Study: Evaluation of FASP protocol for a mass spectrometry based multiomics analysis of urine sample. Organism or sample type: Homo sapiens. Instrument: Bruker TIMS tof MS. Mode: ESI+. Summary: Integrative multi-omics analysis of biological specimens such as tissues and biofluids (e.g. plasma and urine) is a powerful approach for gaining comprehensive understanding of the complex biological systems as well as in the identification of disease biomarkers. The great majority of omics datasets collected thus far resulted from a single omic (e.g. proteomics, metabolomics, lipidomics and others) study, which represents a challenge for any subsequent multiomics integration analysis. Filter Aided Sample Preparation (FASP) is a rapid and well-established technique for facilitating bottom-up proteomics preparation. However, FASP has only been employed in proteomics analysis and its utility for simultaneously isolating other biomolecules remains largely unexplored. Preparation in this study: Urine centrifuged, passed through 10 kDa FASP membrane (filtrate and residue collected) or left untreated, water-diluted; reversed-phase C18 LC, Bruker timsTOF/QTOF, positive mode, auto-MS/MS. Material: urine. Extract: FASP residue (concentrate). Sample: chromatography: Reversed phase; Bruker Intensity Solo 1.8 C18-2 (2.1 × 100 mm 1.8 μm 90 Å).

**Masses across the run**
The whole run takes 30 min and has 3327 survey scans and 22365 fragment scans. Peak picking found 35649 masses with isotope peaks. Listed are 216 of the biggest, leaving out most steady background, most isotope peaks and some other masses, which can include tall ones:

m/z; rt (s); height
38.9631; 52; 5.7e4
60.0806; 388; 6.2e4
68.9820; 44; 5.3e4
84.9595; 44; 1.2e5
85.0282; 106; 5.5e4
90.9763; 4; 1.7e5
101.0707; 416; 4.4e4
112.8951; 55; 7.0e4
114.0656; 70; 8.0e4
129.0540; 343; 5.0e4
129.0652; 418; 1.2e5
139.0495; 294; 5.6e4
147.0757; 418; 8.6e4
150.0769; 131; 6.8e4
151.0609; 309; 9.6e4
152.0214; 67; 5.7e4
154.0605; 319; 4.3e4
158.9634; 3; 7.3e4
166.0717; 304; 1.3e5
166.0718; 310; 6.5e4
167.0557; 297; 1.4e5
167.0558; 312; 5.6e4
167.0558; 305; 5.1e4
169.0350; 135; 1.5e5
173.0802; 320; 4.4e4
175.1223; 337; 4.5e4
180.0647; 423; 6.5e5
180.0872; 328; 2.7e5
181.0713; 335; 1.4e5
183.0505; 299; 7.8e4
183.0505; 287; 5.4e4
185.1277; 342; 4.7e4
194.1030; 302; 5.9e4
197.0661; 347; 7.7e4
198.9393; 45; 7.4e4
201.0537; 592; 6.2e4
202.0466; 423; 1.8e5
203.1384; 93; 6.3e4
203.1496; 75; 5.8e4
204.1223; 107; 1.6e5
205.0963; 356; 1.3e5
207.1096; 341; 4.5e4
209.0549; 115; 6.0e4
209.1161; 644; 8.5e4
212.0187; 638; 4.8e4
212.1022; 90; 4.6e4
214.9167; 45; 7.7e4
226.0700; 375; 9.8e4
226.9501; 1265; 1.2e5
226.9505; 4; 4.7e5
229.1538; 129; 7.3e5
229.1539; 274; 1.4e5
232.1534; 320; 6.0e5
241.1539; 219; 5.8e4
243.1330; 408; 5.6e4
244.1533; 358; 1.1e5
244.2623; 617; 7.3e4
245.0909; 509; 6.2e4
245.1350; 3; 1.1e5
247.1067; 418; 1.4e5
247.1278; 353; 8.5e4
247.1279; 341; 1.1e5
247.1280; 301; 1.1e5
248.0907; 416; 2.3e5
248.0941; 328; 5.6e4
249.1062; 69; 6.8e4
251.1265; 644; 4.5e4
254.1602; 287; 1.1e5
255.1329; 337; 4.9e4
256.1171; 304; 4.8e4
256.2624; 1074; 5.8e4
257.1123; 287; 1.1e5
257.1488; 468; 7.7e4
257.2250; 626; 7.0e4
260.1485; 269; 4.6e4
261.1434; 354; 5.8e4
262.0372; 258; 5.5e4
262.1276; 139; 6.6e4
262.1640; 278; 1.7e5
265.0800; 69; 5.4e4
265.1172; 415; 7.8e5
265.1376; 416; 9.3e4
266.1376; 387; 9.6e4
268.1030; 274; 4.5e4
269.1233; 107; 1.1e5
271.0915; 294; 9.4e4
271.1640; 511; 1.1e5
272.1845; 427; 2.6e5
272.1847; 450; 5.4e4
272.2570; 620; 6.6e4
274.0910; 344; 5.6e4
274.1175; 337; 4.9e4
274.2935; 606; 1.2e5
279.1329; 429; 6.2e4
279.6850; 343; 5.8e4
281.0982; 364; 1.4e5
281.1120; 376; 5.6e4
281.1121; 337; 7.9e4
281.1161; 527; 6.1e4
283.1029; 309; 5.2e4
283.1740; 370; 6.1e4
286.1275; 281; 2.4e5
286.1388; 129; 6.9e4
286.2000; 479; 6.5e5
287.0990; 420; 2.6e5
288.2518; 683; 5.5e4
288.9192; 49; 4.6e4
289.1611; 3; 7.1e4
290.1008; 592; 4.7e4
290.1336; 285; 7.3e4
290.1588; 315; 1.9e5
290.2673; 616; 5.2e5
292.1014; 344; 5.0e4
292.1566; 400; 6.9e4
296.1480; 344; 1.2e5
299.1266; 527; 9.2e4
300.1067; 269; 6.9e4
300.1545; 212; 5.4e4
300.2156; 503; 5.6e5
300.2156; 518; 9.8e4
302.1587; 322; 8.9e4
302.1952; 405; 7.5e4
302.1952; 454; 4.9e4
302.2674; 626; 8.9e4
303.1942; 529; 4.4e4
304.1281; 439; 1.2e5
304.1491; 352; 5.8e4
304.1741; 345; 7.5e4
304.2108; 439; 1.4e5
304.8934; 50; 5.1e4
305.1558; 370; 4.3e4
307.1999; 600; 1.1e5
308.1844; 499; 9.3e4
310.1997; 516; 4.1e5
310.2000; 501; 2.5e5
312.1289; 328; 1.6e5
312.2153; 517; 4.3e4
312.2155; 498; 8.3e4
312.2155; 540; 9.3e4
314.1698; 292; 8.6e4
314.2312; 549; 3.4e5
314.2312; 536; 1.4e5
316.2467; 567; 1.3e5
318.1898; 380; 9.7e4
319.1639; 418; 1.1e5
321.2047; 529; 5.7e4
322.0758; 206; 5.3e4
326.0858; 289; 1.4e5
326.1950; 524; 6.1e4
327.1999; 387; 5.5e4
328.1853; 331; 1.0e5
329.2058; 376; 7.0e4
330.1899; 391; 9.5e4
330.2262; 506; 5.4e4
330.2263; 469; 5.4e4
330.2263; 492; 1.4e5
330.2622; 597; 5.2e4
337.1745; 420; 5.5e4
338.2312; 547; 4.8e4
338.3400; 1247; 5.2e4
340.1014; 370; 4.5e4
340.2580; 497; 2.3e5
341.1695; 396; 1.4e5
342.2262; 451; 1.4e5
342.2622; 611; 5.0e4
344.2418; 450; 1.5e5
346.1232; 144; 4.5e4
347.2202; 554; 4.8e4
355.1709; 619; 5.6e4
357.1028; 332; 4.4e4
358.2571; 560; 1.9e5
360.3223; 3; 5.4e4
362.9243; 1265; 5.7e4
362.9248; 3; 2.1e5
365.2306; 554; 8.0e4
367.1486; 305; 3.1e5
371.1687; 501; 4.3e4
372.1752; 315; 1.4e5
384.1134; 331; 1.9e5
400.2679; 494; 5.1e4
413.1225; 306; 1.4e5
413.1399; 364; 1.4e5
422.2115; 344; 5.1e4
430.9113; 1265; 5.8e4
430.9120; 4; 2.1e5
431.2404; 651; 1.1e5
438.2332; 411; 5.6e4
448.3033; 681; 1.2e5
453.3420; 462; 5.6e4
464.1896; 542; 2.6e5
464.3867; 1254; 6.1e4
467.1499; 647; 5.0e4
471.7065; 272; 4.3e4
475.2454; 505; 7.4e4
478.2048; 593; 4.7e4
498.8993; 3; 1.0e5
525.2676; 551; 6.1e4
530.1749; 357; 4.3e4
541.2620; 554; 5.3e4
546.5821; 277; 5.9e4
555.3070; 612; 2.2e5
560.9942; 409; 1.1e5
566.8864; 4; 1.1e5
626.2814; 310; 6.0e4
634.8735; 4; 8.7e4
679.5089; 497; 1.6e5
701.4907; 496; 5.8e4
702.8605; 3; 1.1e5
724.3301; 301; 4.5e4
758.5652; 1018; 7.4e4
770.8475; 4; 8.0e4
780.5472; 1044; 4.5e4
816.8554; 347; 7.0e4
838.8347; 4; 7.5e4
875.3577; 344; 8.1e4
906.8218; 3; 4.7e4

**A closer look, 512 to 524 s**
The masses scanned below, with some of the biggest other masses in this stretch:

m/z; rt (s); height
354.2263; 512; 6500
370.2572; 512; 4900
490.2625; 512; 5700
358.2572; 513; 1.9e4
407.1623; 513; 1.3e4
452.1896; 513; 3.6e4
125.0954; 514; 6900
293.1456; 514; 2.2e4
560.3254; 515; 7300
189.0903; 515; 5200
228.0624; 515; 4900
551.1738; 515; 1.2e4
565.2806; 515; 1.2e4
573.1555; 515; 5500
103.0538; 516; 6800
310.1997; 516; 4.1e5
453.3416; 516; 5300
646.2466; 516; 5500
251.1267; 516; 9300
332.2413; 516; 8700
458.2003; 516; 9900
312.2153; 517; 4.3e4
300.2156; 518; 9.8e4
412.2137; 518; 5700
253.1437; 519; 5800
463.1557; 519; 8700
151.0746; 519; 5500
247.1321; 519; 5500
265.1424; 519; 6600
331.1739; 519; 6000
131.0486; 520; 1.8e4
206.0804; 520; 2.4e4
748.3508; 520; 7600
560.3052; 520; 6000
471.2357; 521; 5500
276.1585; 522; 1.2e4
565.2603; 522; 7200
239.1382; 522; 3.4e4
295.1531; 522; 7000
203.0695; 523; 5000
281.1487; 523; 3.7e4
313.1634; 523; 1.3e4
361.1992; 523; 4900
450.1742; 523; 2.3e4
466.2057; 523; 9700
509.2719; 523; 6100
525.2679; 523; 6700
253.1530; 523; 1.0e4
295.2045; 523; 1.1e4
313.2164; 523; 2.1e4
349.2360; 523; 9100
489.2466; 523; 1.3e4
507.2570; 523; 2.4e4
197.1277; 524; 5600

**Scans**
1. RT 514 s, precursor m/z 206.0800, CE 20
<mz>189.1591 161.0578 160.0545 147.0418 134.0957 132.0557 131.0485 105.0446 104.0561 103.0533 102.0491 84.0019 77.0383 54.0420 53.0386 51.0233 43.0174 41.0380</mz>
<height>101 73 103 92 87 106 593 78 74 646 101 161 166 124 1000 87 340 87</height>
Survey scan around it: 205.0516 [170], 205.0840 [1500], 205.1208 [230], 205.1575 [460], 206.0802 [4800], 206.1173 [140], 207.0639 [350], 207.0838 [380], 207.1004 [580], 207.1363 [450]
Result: Ion formula C11H12NO3+; adduct and structure open. Confidence 0.99.
Annotated peaks: 134.0957 = C9H12N+ loss of C2O3 | 132.0557 = C9H8O+• | 131.0485 = C9H7O+ loss of C2H5NO2 | 103.0533 = C8H7+ loss of C3H5NO3 | 77.0383 = C6H5+ loss of C5H7NO3 | 53.0386 = C4H5+ loss of C7H7NO3 | 51.0233 = C4H3+ loss of C7H9NO3 | 43.0174 = C2H3O+ loss of C9H9NO2 | 41.0380 = C3H5+ loss of C8H7NO3

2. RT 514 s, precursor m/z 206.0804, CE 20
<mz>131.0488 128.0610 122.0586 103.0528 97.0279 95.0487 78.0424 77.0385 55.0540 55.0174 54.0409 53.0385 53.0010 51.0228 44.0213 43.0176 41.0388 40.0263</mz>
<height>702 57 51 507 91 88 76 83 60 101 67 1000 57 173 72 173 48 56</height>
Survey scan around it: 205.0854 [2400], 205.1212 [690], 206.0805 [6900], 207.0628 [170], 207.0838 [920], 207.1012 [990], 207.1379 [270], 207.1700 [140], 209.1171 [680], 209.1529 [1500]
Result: Ion formula C11H12NO3+; adduct and structure open. Confidence 0.99.
Annotated peaks: 131.0488 = C9H7O+ loss of C2H5NO2 | 122.0586 = C7H8NO+ loss of C4H4O2 | 97.0279 = C5H5O2+ loss of C6H7NO | 95.0487 = C6H7O+ loss of C5H5NO2 | 77.0385 = C6H5+ loss of C5H7NO3 | 55.0540 = C4H7+ loss of C7H5NO3 | 55.0174 = C3H3O+ loss of C8H9NO2 | 53.0385 = C4H5+ loss of C7H7NO3 | 53.0010 = C3HO+ loss of C8H11NO2 | 51.0228 = C4H3+ loss of C7H9NO3 | 43.0176 = C2H3O+ loss of C9H9NO2 | 41.0388 = C3H5+ loss of C8H7NO3

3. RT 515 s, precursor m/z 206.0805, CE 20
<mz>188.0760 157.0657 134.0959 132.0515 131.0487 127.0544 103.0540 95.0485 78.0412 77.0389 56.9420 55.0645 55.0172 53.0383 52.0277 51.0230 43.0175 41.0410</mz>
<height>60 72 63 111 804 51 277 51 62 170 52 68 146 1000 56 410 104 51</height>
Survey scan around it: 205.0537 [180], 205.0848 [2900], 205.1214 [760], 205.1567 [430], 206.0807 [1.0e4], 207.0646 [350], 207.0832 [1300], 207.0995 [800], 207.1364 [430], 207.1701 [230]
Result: Ion formula C11H12NO3+; adduct and structure open. Confidence 0.99.
Annotated peaks: 134.0959 = C9H12N+ loss of C2O3 | 131.0487 = C9H7O+ loss of C2H5NO2 | 127.0544 = C10H7+ loss of CH5NO3 | 103.0540 = C8H7+ loss of C3H5NO3 | 95.0485 = C6H7O+ loss of C5H5NO2 | 77.0389 = C6H5+ loss of C5H7NO3 | 55.0172 = C3H3O+ loss of C8H9NO2 | 53.0383 = C4H5+ loss of C7H7NO3 | 51.0230 = C4H3+ loss of C7H9NO3 | 43.0175 = C2H3O+ loss of C9H9NO2

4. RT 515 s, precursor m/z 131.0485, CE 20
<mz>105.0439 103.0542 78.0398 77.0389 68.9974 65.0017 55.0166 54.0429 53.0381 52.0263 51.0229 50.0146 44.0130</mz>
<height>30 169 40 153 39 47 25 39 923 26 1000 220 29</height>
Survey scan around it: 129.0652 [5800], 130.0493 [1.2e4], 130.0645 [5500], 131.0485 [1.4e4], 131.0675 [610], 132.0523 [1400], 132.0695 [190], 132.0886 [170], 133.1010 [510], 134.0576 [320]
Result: Elutes with scan 1, whose fragments include this mass, so it may be a piece broken off in the ion source. Without that clue: Ion formula C9H7O+; adduct and structure open. May be an in-source fragment. Confidence 0.99.
Annotated peaks: 103.0542 = C8H7+ loss of CO | 77.0389 = C6H5+ loss of C3H2O | 65.0017 = C4HO+ loss of C5H6 | 51.0229 = C4H3+ loss of C5H4O | 50.0146 = C4H2+•

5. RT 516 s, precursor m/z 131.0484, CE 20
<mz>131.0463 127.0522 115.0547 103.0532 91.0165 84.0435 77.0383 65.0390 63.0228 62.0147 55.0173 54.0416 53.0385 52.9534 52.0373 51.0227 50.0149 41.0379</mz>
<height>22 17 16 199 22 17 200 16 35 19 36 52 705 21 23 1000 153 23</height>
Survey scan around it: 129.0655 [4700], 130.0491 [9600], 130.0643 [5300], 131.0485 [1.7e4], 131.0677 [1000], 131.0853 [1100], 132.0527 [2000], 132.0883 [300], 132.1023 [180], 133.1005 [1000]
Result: Elutes with scan 1, which has this ion among its fragments, so it may be a piece broken off in the ion source. From this scan alone: Ion formula C9H7O+; adduct and structure open. May be an in-source fragment. Confidence 0.99.
Annotated peaks: 103.0532 = C8H7+ loss of CO | 77.0383 = C6H5+ loss of C3H2O | 51.0227 = C4H3+ loss of C5H4O | 50.0149 = C4H2+•

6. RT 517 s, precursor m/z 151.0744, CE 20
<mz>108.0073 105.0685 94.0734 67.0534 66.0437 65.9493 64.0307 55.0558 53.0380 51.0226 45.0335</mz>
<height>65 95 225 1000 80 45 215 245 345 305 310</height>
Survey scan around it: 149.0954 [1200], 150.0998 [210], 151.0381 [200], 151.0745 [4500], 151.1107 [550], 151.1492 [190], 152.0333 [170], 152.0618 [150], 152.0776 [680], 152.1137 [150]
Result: Best ion formula, uncertain: C9H11O2+. Confidence 0.89.
Annotated peaks: 67.0534 = C5H7+ loss of C4H4O2 | 64.0307 = C5H4+• | 53.0380 = C4H5+ loss of C5H6O2 | 51.0226 = C4H3+ loss of C5H8O2 | 45.0335 = C2H5O+ loss of C7H6O

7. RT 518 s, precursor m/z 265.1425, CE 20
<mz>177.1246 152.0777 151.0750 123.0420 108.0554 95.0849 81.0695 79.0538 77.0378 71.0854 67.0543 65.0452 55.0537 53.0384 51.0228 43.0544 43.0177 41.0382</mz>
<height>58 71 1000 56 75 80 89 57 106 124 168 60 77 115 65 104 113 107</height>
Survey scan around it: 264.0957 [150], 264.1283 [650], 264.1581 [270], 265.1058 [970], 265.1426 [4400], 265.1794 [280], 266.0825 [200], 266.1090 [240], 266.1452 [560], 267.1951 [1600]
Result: Likely Gamma-CEHC, Cc1c(O)cc2c(c1C)OC(C)(CCC(=O)O)CC2 or a close isomer (C15H20O4, [M+H]+). Confidence 0.71.
Annotated peaks: 151.0750 = C9H11O2+ loss of C6H10O2 | 95.0849 = C7H11+ loss of C8H10O4 | 81.0695 = C6H9+ loss of C9H12O4 | 79.0538 = C6H7+ loss of C9H14O4 | 77.0378 = C6H5+ loss of C9H16O4 | 71.0854 = C5H11+ loss of C10H10O4 | 67.0543 = C5H7+ loss of C10H14O4 | 55.0537 = C4H7+ | 53.0384 = C4H5+ | 51.0228 = C4H3+ | 43.0544 = C3H7+ | 43.0177 = C2H3O+ | 41.0382 = C3H5+
Ranked candidates for C15H20O4 [M+H]+: Gamma-CEHC, Cc1c(O)cc2c(c1C)OC(C)(CCC(=O)O)CC2: 50% | Cc1cc(O)c(C)c2c1OC(C)(CCC(=O)O)CC2: 15% | Cc1cc2c(c(C)c1O)CC(CC(=O)O)C(C)(C)O2: 8% | Cc1c(O)cc(CCC2(C)CCC(=O)O2)c(O)c1C: 6% | Cc1cc2c(c(C)c1O)CCC(C)(CCC(=O)O)O2: 6% | none of these: 15%

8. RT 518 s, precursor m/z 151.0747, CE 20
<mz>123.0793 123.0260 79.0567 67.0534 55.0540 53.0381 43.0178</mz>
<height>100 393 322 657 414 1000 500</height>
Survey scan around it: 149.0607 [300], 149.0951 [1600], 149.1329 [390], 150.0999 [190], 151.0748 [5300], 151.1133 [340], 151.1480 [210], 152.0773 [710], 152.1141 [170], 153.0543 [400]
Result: Elutes with scan 7, whose fragments include this mass, so it may be a piece formed before the scan. Without that clue: Ion formula C9H11O2+; adduct and structure open. Confidence 0.97.
Annotated peaks: 123.0793 = C8H11O+ loss of CO | 67.0534 = C5H7+ loss of C4H4O2 | 55.0540 = C4H7+ loss of C5H4O2 | 53.0381 = C4H5+ loss of C5H6O2 | 43.0178 = C2H3O+ loss of C7H8O

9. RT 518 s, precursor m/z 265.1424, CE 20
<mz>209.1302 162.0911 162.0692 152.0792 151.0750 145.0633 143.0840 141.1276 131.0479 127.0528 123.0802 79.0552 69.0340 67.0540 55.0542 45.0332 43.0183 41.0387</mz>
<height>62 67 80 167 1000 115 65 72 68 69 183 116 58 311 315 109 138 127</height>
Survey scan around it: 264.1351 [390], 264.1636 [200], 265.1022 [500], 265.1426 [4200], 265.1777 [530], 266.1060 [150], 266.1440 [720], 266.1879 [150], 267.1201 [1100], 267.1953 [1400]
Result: Ion formula C15H21O4+; adduct and structure open. Confidence 0.99.
Annotated peaks: 151.0750 = C9H11O2+ loss of C6H10O2 | 145.0633 = C10H9O+ loss of C5H12O3 | 141.1276 = C9H17O+ loss of C6H4O3 | 131.0479 = C9H7O+ loss of C6H14O3 | 127.0528 = C10H7+ | 123.0802 = C8H11O+ loss of C7H10O3 | 69.0340 = C4H5O+ loss of C11H16O3 | 67.0540 = C5H7+ loss of C10H14O4 | 55.0542 = C4H7+ | 45.0332 = C2H5O+ | 43.0183 = C2H3O+ | 41.0387 = C3H5+
Ranked candidates for C15H20O4 [M+H]+: Gamma-CEHC, Cc1c(O)cc2c(c1C)OC(C)(CCC(=O)O)CC2: 9% | Cc1cc(O)c(C)c2c1OC(C)(CCC(=O)O)CC2: 7% | none of these: 84%

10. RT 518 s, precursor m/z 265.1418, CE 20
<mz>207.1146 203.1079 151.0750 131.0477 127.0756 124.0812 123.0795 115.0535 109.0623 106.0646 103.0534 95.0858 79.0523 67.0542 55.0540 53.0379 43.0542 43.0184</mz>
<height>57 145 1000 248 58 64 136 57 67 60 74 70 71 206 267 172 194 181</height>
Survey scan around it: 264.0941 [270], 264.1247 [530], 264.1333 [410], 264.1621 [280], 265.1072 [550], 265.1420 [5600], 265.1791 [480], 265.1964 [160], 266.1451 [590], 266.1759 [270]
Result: Ion formula C15H21O4+; adduct and structure open. Confidence 0.94.
Annotated peaks: 151.0750 = C9H11O2+ loss of C6H10O2 | 131.0477 = C9H7O+ loss of C6H14O3 | 127.0756 = C7H11O2+ loss of C8H10O2 | 123.0795 = C8H11O+ loss of C7H10O3 | 115.0535 = C9H7+ loss of C6H14O4 | 103.0534 = C8H7+ loss of C7H14O4 | 95.0858 = C7H11+ loss of C8H10O4 | 67.0542 = C5H7+ loss of C10H14O4 | 55.0540 = C4H7+ | 53.0379 = C4H5+ | 43.0542 = C3H7+ | 43.0184 = C2H3O+
Ranked candidates for C15H20O4 [M+H]+: Gamma-CEHC, Cc1c(O)cc2c(c1C)OC(C)(CCC(=O)O)CC2: 40% | Cc1cc(O)c(C)c2c1OC(C)(CCC(=O)O)CC2: 10% | none of these: 50%

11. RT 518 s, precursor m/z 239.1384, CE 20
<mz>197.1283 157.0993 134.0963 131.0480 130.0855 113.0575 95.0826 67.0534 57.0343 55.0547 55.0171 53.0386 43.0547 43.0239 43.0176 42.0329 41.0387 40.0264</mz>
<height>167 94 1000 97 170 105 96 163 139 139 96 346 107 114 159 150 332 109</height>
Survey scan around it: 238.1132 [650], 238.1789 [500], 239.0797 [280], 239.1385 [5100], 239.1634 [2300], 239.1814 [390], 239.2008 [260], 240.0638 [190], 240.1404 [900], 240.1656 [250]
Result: Ion C12H19N2O3+, likely [M+H]+ of C12H18N2O3; structure open. This scan alone may not settle the call. Confidence 0.88.
Annotated peaks: 197.1283 = C10H17N2O2+ loss of C2H2O | 134.0963 = C9H12N+ loss of C3H7NO3 | 131.0480 = C9H7O+ | 130.0855 = C6H12NO2+ loss of C6H7NO | 67.0534 = C5H7+ loss of C7H12N2O3 | 55.0547 = C4H7+ loss of C8H12N2O3 | 55.0171 = C3H3O+ loss of C9H16N2O2 | 53.0386 = C4H5+ loss of C8H14N2O3 | 43.0547 = C3H7+ loss of C9H12N2O3 | 43.0176 = C2H3O+ loss of C10H16N2O2 | 42.0329 = C2H4N+ loss of C10H15NO3 | 41.0387 = C3H5+ loss of C9H14N2O3
Ranked candidates for C12H18N2O3 [M+H]+: CC(=O)NC(CCCCn1cccc1)C(=O)O (in silico): 10% | CC(=O)c1cccn1CCCCC(N)C(=O)O (in silico): 5% | none of these: 85%

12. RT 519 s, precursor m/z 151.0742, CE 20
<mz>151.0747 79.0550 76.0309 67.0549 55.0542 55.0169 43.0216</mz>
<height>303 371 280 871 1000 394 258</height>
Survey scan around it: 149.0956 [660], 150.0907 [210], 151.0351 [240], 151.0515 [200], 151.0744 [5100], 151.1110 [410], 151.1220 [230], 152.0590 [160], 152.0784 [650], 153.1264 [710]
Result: Appears at about the same time as scan 7, whose fragments include this mass, so it may be a piece formed before the scan. From this scan alone: Ion formula C9H11O2+; adduct and structure open. This scan alone may not settle the call. Confidence 0.95.
Annotated peaks: 151.0747 = C9H11O2+ precursor | 76.0309 = C6H4+• | 67.0549 = C5H7+ loss of C4H4O2 | 55.0542 = C4H7+ loss of C5H4O2 | 55.0169 = C3H3O+ loss of C6H8O

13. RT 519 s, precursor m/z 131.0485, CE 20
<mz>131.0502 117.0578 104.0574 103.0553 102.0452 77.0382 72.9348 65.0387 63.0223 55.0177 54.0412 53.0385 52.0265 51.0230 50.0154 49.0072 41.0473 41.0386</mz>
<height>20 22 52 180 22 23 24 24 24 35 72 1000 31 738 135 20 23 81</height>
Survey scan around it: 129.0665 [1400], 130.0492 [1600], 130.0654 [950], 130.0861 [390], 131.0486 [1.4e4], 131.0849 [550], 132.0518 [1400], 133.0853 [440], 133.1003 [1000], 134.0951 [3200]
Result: Comes out with scan 1, which has this ion among its fragments, so it may be a piece broken off in the ion source. Going by this scan only: Ion formula C9H7O+; adduct and structure open. May be an in-source fragment.

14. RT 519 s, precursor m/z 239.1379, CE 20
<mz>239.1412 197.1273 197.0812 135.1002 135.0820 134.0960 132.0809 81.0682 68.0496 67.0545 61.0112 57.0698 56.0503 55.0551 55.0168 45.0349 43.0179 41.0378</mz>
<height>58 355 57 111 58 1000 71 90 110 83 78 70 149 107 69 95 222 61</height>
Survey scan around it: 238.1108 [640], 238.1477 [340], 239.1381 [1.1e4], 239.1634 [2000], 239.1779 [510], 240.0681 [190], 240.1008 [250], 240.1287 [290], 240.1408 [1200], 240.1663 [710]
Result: Ion C12H19N2O3+, likely [M+H]+ of C12H18N2O3; structure open. Confidence 0.89. Likely class: Carboxylic acids and derivatives.
Annotated peaks: 197.1273 = C10H17N2O2+ loss of C2H2O | 134.0960 = C9H12N+ loss of C3H7NO3 | 132.0809 = C9H10N+ loss of C3H9NO3 | 68.0496 = C4H6N+ loss of C8H13NO3 | 67.0545 = C5H7+ loss of C7H12N2O3 | 57.0698 = C4H9+ loss of C8H10N2O3 | 55.0168 = C3H3O+ loss of C9H16N2O2 | 43.0179 = C2H3O+ loss of C10H16N2O2 | 41.0378 = C3H5+ loss of C9H14N2O3
Ranked candidates for C12H18N2O3 [M+H]+: CC(=O)NC(CCCCn1cccc1)C(=O)O (in silico): 12% | CC(=O)c1cccn1CCCCC(N)C(=O)O (in silico): 7% | none of these: 81%

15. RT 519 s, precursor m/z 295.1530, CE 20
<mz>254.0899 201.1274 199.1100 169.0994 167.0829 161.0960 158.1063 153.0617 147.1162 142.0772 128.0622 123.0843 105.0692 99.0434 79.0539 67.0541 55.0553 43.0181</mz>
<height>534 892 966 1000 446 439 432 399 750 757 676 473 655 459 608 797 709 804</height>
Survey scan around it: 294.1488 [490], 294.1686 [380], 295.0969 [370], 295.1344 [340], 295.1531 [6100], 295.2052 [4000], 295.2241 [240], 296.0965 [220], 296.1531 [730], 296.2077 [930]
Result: Best ion formula, uncertain: C16H23O5+.

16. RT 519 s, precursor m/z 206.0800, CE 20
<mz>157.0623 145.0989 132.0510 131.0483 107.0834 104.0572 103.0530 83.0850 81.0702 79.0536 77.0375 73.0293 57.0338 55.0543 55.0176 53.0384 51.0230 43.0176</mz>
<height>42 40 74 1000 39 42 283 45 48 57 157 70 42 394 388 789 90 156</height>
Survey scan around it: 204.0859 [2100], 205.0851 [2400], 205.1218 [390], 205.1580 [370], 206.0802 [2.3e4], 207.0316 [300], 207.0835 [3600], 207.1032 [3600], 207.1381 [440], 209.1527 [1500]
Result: Ion formula C11H12NO3+; adduct and structure open. Confidence 0.99.
Annotated peaks: 131.0483 = C9H7O+ loss of C2H5NO2 | 103.0530 = C8H7+ loss of C3H5NO3 | 81.0702 = C6H9+ loss of C5H3NO3 | 79.0536 = C6H7+ loss of C5H5NO3 | 77.0375 = C6H5+ loss of C5H7NO3 | 57.0338 = C3H5O+ loss of C8H7NO2 | 55.0543 = C4H7+ loss of C7H5NO3 | 55.0176 = C3H3O+ loss of C8H9NO2 | 53.0384 = C4H5+ loss of C7H7NO3 | 51.0230 = C4H3+ loss of C7H9NO3 | 43.0176 = C2H3O+ loss of C9H9NO2

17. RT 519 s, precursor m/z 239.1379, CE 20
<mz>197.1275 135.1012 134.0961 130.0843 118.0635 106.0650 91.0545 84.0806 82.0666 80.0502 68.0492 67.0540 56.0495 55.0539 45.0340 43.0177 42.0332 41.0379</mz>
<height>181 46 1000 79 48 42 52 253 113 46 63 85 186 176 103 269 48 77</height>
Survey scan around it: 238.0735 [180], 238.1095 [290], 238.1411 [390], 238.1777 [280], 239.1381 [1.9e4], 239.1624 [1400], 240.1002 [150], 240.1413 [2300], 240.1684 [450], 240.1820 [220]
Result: Ion C12H19N2O3+, likely [M+H]+ of C12H18N2O3; structure open. Confidence 0.92. Likely class: Carboxylic acids and derivatives.
Annotated peaks: 197.1275 = C10H17N2O2+ loss of C2H2O | 134.0961 = C9H12N+ loss of C3H7NO3 | 106.0650 = C7H8N+ loss of C5H11NO3 | 91.0545 = C7H7+ loss of C5H12N2O3 | 84.0806 = C5H10N+ loss of C7H9NO3 | 80.0502 = C5H6N+ loss of C7H13NO3 | 68.0492 = C4H6N+ loss of C8H13NO3 | 67.0540 = C5H7+ loss of C7H12N2O3 | 56.0495 = C3H6N+ loss of C9H13NO3 | 55.0539 = C4H7+ loss of C8H12N2O3 | 45.0340 = C2H5O+ loss of C10H14N2O2 | 43.0177 = C2H3O+ loss of C10H16N2O2 | 42.0332 = C2H4N+ loss of C10H15NO3 | 41.0379 = C3H5+ loss of C9H14N2O3
Ranked candidates for C12H18N2O3 [M+H]+: CC(=O)NC(CCCCn1cccc1)C(=O)O (in silico): 12% | CC(=O)c1cccn1CCCCC(N)C(=O)O (in silico): 7% | none of these: 81%

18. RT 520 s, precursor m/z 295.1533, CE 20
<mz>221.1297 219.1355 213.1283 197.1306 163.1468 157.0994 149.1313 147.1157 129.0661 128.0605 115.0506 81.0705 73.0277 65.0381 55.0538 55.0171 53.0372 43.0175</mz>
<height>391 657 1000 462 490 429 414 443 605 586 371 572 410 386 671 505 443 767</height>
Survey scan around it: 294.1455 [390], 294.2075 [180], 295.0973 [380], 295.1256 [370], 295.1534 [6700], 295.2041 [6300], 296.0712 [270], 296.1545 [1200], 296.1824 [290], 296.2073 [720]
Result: By mass alone: 149.1313 C11H17+, 147.1157 C11H15+, 73.0277 C3H5O2+, 65.0381 C5H5+, 55.0538 C4H7+, 55.0171 C3H3O+, 43.0175 C2H3O+. The spectrum may be mixed.

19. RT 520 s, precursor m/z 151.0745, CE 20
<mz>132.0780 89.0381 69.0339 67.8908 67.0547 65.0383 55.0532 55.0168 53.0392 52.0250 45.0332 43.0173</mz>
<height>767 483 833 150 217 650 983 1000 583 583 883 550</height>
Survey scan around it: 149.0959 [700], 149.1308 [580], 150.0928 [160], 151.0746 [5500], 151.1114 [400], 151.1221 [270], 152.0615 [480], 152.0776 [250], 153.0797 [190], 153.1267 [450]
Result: Elutes with scan 7, whose fragments include this mass, so it may be a piece broken off in the ion source. From this scan alone: Ion formula C9H11O2+; adduct and structure open. This scan alone may not settle the call. Confidence 0.95.
Annotated peaks: 89.0381 = C7H5+ loss of C2H6O2 | 69.0339 = C4H5O+ loss of C5H6O | 67.0547 = C5H7+ loss of C4H4O2 | 65.0383 = C5H5+ loss of C4H6O2 | 55.0532 = C4H7+ loss of C5H4O2 | 55.0168 = C3H3O+ loss of C6H8O | 53.0392 = C4H5+ loss of C5H6O2 | 45.0332 = C2H5O+ loss of C7H6O | 43.0173 = C2H3O+ loss of C7H8O

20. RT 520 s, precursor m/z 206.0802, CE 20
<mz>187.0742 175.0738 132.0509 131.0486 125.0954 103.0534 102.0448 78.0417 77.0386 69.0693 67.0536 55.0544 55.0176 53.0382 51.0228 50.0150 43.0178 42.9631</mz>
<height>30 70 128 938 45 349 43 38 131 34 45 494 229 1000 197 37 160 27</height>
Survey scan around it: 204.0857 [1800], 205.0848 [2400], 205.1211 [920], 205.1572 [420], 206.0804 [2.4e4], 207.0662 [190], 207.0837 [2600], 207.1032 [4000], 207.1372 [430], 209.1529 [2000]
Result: Ion formula C11H12NO3+; adduct and structure open. Confidence 0.99.
Annotated peaks: 131.0486 = C9H7O+ loss of C2H5NO2 | 103.0534 = C8H7+ loss of C3H5NO3 | 77.0386 = C6H5+ loss of C5H7NO3 | 67.0536 = C5H7+ loss of C6H5NO3 | 55.0544 = C4H7+ loss of C7H5NO3 | 55.0176 = C3H3O+ loss of C8H9NO2 | 53.0382 = C4H5+ loss of C7H7NO3 | 51.0228 = C4H3+ loss of C7H9NO3 | 43.0178 = C2H3O+ loss of C9H9NO2

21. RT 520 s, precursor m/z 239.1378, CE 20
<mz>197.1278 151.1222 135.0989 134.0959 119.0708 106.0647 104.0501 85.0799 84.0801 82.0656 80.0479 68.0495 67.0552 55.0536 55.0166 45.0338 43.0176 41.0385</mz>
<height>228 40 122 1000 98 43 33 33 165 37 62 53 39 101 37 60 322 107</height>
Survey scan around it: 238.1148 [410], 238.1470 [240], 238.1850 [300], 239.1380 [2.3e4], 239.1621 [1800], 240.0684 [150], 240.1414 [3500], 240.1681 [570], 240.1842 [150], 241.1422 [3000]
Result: Ion C12H19N2O3+, likely [M+H]+ of C12H18N2O3; structure open. Confidence 0.92. Likely class: Carboxylic acids and derivatives.
Annotated peaks: 197.1278 = C10H17N2O2+ loss of C2H2O | 151.1222 = C9H15N2+ loss of C3H4O3 | 134.0959 = C9H12N+ loss of C3H7NO3 | 106.0647 = C7H8N+ loss of C5H11NO3 | 84.0801 = C5H10N+ loss of C7H9NO3 | 68.0495 = C4H6N+ loss of C8H13NO3 | 55.0536 = C4H7+ loss of C8H12N2O3 | 45.0338 = C2H5O+ loss of C10H14N2O2 | 43.0176 = C2H3O+ loss of C10H16N2O2 | 41.0385 = C3H5+ loss of C9H14N2O3
Ranked candidates for C12H18N2O3 [M+H]+: CC(=O)NC(CCCCn1cccc1)C(=O)O (in silico): 12% | CC(=O)c1cccn1CCCCC(N)C(=O)O (in silico): 7% | none of these: 81%

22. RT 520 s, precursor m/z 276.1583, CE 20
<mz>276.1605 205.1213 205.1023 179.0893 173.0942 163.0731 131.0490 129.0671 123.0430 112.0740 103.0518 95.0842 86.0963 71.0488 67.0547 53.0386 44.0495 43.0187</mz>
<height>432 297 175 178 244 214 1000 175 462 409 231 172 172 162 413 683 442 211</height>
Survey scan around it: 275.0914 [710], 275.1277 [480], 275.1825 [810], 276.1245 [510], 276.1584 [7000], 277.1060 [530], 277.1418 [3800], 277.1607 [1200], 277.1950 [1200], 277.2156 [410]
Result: Ion formula C16H22NO3+; adduct and structure open. Confidence 0.95.
Annotated peaks: 276.1605 = C16H22NO3+ precursor | 205.1213 = C13H17O2+ loss of C3H5NO | 131.0490 = C9H7O+ loss of C7H15NO2 | 123.0430 = C7H7O2+ loss of C9H15NO | 86.0963 = C5H12N+ loss of C11H10O3 | 71.0488 = C4H7O+ | 67.0547 = C5H7+ | 53.0386 = C4H5+ | 44.0495 = C2H6N+ | 43.0187 = C2H3O+

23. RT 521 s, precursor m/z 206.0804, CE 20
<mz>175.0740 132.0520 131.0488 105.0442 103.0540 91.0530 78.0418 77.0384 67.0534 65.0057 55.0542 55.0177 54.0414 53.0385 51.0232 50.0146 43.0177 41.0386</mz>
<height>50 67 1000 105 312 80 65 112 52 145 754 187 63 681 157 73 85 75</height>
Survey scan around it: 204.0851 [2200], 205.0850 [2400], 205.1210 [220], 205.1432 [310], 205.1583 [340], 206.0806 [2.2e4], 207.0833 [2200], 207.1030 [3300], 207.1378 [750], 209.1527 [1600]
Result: Ion formula C11H12NO3+; adduct and structure open. Confidence 0.99.
Annotated peaks: 131.0488 = C9H7O+ loss of C2H5NO2 | 103.0540 = C8H7+ loss of C3H5NO3 | 91.0530 = C7H7+ loss of C4H5NO3 | 77.0384 = C6H5+ loss of C5H7NO3 | 67.0534 = C5H7+ loss of C6H5NO3 | 55.0542 = C4H7+ loss of C7H5NO3 | 55.0177 = C3H3O+ loss of C8H9NO2 | 53.0385 = C4H5+ loss of C7H7NO3 | 51.0232 = C4H3+ loss of C7H9NO3 | 43.0177 = C2H3O+ loss of C9H9NO2 | 41.0386 = C3H5+ loss of C8H7NO3

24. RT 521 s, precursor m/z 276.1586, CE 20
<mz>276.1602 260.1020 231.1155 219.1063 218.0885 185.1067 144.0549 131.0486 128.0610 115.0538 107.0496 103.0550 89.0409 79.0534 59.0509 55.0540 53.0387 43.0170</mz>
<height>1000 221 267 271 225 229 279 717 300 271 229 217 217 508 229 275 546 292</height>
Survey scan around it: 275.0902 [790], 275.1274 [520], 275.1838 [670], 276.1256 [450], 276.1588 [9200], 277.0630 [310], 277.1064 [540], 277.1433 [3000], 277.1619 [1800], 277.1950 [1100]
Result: Candidate ion formulas, none certain: C16H22NO3+ 0.71. The first would be C16H21NO3 as [M+H]+. If C16H22NO3+: assigned product ions: 131.0486 C9H7O+, 115.0538 C9H7+, 107.0496 C7H7O+, 79.0534 C6H7+, 55.0540 C4H7+, 53.0387 C4H5+, 43.0170 C2H3O+.

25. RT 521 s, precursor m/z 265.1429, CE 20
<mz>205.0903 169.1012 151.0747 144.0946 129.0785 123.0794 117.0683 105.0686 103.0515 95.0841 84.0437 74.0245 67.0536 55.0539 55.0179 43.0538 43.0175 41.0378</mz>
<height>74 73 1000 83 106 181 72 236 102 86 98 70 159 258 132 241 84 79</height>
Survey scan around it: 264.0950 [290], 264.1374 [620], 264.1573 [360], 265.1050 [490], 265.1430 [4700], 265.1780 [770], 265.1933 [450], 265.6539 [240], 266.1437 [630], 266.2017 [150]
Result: Best ion formula, uncertain: C15H21O4+. Confidence 0.80.
Annotated peaks: 169.1012 = C13H13+ | 151.0747 = C9H11O2+ loss of C6H10O2 | 123.0794 = C8H11O+ loss of C7H10O3 | 105.0686 = C8H9+ loss of C7H12O4 | 67.0536 = C5H7+ loss of C10H14O4 | 55.0539 = C4H7+ | 55.0179 = C3H3O+ | 43.0538 = C3H7+ | 43.0175 = C2H3O+ | 41.0378 = C3H5+
Ranked candidates for C15H20O4 [M+H]+: Gamma-CEHC, Cc1c(O)cc2c(c1C)OC(C)(CCC(=O)O)CC2: 16% | none of these: 84%

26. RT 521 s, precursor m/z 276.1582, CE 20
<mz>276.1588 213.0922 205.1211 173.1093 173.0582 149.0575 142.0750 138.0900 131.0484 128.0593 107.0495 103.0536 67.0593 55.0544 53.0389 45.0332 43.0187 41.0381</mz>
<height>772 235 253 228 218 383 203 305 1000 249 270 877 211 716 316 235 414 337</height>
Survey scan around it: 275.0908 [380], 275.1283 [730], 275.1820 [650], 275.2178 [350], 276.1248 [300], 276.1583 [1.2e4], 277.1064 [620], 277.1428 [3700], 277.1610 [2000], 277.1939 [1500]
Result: Ion formula C16H22NO3+; adduct and structure open. Confidence 0.98.
Annotated peaks: 276.1588 = C16H22NO3+ precursor | 205.1211 = C13H17O2+ loss of C3H5NO | 173.0582 = C11H9O2+ loss of C5H13NO | 138.0900 = C8H12NO+ loss of C8H10O2 | 131.0484 = C9H7O+ loss of C7H15NO2 | 107.0495 = C7H7O+ loss of C9H15NO2 | 103.0536 = C8H7+ loss of C8H15NO3 | 55.0544 = C4H7+ | 53.0389 = C4H5+ | 45.0332 = C2H5O+ | 41.0381 = C3H5+
Ranked candidates for C16H21NO3 [M+H]+: rolipram, COc1ccc(C2CNC(=O)C2)cc1OC1CCCC1: 32% | none of these: 68%

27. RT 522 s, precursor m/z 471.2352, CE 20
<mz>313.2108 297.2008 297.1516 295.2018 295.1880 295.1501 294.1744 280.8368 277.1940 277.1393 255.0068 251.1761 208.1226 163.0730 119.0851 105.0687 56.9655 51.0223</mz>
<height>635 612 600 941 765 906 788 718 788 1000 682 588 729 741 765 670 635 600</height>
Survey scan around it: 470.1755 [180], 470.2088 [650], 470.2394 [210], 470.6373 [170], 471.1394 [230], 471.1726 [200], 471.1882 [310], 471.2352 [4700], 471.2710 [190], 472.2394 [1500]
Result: Best ion formula, uncertain: C27H35O7+. Another ion of the same compound would help confirm this. Much of the strong signal is not assigned to this ion.

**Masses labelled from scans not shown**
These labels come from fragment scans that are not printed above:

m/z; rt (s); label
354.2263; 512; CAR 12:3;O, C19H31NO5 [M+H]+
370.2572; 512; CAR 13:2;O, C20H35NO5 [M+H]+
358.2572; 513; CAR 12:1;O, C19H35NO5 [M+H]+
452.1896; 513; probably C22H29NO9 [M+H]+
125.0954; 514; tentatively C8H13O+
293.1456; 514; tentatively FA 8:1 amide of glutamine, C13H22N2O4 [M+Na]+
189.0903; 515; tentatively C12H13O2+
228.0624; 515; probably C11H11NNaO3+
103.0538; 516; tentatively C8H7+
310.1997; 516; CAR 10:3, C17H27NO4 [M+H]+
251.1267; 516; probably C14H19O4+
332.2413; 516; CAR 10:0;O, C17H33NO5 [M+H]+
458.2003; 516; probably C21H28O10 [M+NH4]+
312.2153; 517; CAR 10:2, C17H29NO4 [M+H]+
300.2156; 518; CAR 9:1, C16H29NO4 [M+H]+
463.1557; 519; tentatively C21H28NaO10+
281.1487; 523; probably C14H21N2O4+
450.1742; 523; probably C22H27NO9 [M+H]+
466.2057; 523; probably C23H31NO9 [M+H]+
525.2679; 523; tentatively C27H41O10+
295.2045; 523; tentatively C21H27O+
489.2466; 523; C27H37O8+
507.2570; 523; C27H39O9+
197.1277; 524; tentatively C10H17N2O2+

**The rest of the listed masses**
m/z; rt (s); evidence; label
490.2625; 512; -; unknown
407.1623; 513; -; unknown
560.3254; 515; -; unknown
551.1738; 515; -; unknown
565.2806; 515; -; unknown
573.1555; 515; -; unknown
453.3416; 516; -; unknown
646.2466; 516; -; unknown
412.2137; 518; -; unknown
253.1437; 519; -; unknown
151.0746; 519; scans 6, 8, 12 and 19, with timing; C9H11O2+, probably an in-source fragment of the molecule that gives 265.1424 (likely Gamma-CEHC or an isomer)
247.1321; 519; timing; probably [M+H-H2O]+ of the molecule that gives 265.1424 (likely Gamma-CEHC or an isomer)
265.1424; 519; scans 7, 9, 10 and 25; likely Gamma-CEHC or an isomer, C15H20O4 [M+H]+
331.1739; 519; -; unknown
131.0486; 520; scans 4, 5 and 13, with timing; C9H7O+, probably an in-source fragment of the molecule that gives 206.0804 (C11H12NO3+)
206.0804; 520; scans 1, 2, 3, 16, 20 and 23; C11H12NO3+
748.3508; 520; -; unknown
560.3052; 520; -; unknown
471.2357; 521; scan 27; tentatively C27H35O7+ (the spectrum may be mixed)
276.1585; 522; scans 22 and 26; C16H22NO3+
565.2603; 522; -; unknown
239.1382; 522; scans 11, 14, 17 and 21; probably C12H18N2O3 [M+H]+
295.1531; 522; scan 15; tentatively C16H23O5+
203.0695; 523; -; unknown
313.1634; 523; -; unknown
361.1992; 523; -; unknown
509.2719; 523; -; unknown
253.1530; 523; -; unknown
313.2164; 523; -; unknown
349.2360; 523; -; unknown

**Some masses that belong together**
- At 519 s, 3 masses probably come from one molecule, likely Gamma-CEHC or an isomer (C15H20O4): 265.1424 [M+H]+, 247.1321 [M+H-H2O]+ and 151.0746 fragment.